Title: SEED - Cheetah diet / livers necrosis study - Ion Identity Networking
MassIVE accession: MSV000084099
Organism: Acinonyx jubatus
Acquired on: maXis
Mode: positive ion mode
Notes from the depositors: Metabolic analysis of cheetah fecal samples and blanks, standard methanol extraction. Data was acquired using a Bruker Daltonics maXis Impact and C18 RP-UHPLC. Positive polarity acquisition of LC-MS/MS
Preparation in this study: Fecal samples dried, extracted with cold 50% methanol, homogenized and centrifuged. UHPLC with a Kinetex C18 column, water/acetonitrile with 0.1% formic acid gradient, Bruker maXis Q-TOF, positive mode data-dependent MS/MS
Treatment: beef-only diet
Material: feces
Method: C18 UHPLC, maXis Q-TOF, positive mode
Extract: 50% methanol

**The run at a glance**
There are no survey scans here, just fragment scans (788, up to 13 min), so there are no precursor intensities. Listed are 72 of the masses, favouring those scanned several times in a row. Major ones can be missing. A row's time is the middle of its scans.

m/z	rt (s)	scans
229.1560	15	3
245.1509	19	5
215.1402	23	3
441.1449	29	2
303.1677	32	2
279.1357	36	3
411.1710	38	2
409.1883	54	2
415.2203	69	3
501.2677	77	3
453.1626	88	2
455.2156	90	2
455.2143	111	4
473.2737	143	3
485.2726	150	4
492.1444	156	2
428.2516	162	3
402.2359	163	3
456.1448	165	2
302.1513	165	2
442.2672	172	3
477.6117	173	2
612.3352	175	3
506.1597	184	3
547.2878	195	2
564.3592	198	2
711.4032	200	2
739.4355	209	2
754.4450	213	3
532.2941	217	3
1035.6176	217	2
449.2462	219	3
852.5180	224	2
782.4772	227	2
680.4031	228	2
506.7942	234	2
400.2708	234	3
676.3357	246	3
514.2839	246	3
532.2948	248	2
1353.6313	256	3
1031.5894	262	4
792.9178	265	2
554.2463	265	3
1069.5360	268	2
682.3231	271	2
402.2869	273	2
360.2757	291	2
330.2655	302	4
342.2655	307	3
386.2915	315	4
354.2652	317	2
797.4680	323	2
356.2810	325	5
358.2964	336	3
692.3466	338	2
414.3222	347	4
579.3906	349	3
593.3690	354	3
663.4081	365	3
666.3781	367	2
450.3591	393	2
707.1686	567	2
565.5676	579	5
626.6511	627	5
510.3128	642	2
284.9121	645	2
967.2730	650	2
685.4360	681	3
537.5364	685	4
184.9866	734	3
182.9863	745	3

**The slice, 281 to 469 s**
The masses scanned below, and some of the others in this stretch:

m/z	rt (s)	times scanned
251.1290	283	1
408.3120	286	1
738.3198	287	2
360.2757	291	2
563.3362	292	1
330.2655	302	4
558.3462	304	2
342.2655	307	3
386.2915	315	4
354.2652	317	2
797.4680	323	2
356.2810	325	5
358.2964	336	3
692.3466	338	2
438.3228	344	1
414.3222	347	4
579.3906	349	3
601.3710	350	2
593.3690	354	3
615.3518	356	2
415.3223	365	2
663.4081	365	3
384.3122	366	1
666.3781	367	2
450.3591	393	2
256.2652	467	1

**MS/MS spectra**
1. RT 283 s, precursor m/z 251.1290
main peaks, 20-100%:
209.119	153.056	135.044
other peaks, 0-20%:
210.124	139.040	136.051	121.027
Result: C14H19O4+; most likely C14H18O4 as [M+H]+. No structure assigned.
Assigned peaks:
- 135.044 C8H7O2+
- 139.040 C7H7O3+
- 153.056 C8H9O3+ (loss of C6H10O)
- 209.119 C12H17O3+ (loss of C2H2O)

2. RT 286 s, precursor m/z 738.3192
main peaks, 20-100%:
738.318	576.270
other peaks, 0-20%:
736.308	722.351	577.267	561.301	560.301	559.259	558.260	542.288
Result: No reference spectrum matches. Tentative formulas, best first: C32H52NO18+ 0.30. Precursor loses C6H10O5 to 576.270, C6H12O6 to 558.260.

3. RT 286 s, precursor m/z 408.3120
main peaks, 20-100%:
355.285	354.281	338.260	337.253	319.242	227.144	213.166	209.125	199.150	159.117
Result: C24H42NO4+; most likely C24H41NO4 as [M+H]+. No structure assigned.
Assigned peaks:
- 159.117 C12H15+
- 199.150 C15H19+
- 213.166 C16H21+
- 319.242 C24H31+
- 337.253 C24H33O+
- 354.281 C24H36NO+ (loss of 3 H2O)
Possible structures for C24H41NO4 [M+H]+ (probability):
- CC(CCC(N)=O)C1CCC2C3C(O)CC4CC(O)CCC4(C)C3CC(O)C12C, p=45%
- CC(CCC(=O)O)C1CCC2C3C(O)CC4CC(N)CCC4(C)C3CC(O)C12C, p=5%
- other, p=50%

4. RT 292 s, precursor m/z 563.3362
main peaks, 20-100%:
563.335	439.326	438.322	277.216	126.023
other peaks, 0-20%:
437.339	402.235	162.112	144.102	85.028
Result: Best ion formula, uncertain: C27H51N2O8S+.
Assigned peaks:
- 85.028 C4H5O2+
- 126.023 C2H8NO3S+
- 144.102 C7H14NO2+
- 162.112 C7H16NO3+
- 402.235 C20H36NO5S+
- 563.335 C27H51N2O8S+ (precursor)
Possible structures for C27H50N2O8S [M+H]+ (probability):
- C[N+](C)(C)CC(CC(=O)[O-])OC(=O)CCCCCCCC=CCCCCCCCC(=O)NCCS(=O)(=O)O (in silico), p=18%
- other, p=82%

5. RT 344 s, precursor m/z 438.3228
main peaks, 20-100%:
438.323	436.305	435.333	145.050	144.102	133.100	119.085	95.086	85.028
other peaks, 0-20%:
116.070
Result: CAR 18:3;O, C25H43NO5, [M+H]+; acylcarnitine by its class-specific fragments. Only the carbons, unsaturation and extra oxygens of the chain are known.
Assigned peaks:
- 85.028 C4H5O2+
- 95.086 C7H11+
- 116.070 C5H10NO2+
- 119.085 C9H11+
- 144.102 C7H14NO2+
- 145.050 C6H9O4+
- 438.323 C25H44NO5+ (precursor)

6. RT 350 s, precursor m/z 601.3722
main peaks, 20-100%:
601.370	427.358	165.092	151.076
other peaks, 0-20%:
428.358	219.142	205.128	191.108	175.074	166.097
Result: C33H54NaO8+; most likely C33H54O8 as [M+Na]+. No structure assigned. Class: Steroids and steroid derivatives. This ion alone may not settle the call.
Assigned peaks:
- 151.076 C9H11O2+
- 165.092 C10H13O2+
- 175.074 C9H12NaO2+
- 191.108 C12H15O2+
- 601.370 C33H54NaO8+ (precursor)

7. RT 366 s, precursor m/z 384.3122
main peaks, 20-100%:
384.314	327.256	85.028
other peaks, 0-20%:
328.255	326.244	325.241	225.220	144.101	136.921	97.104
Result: Fragments are those of a acylcarnitine. Mass fits CAR 15:1, C22H41NO4, as [M+H]+. The chain is known only by its carbons and double bonds.
Assigned peaks:
- 85.028 C4H5O2+
- 225.220 C15H29O+
- 325.241 C19H33O4+ (loss of C3H9N)
- 327.256 C19H35O4+ (loss of C3H7N)
- 384.314 C22H42NO4+ (precursor)

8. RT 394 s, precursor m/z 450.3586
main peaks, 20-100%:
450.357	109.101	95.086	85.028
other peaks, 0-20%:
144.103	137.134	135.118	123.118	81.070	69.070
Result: Composition C27H48NO4+; not identified further. Class: Prenol lipids.
Assigned peaks:
- 69.070 C5H9+
- 81.070 C6H9+
- 85.028 C4H5O2+
- 95.086 C7H11+
- 109.101 C8H13+
- 123.118 C9H15+
- 135.118 C10H15+
- 137.134 C10H17+
- 144.103 C7H14NO2+
- 450.357 C27H48NO4+ (precursor)

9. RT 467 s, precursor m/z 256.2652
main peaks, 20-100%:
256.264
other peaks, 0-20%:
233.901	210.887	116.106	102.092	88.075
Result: C16H34NO+; most likely C16H33NO as [M+H]+. No structure assigned.
Assigned peaks:
- 88.075 C4H10NO+
- 102.092 C5H12NO+
- 116.106 C6H14NO+
- 256.264 C16H34NO+ (precursor)
Possible structures for C16H33NO [M+H]+ (probability):
- Palmitamide, CCCCCCCCCCCCCCCC(N)=O, p=38%
- N-tetradecylacetamide, CCCCCCCCCCCCCCNC(C)=O, p=3%
- other, p=59%

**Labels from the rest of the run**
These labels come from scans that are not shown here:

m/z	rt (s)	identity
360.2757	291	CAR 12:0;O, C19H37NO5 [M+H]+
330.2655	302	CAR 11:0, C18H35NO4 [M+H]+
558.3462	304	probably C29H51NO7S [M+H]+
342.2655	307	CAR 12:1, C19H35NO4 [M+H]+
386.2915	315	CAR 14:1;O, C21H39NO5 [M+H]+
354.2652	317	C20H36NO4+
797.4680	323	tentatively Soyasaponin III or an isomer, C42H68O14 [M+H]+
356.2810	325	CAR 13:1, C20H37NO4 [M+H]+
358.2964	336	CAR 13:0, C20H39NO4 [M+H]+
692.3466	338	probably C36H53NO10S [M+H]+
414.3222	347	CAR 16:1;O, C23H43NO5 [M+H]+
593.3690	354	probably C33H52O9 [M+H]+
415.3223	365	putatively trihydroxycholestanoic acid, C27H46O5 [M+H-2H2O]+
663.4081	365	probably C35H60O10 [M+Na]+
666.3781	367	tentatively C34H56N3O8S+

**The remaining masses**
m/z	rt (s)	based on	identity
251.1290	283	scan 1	probably C14H18O4 [M+H]+
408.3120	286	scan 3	probably C24H41NO4 [M+H]+
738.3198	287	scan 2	not assigned
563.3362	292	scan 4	tentatively C27H51N2O8S+
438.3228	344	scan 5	CAR 18:3;O, C25H43NO5 [M+H]+
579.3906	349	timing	probably [M+H]+ of the molecule that gives 601.3710 (C33H54O8)
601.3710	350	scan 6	probably C33H54O8 [M+Na]+
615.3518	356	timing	probably [M+Na]+ of the molecule that gives 593.3690 (C33H52O9)
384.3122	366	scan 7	CAR 15:1, C22H41NO4 [M+H]+
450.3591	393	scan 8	C27H48NO4+
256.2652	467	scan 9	probably C16H33NO [M+H]+

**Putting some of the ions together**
- At 350 s, 2 masses probably come from one molecule, C33H54O8: 601.3710 [M+Na]+ and 579.3906 [M+H]+.
- At 354 s, 2 masses probably come from one molecule, C33H52O9: 593.3690 [M+H]+ and 615.3518 [M+Na]+.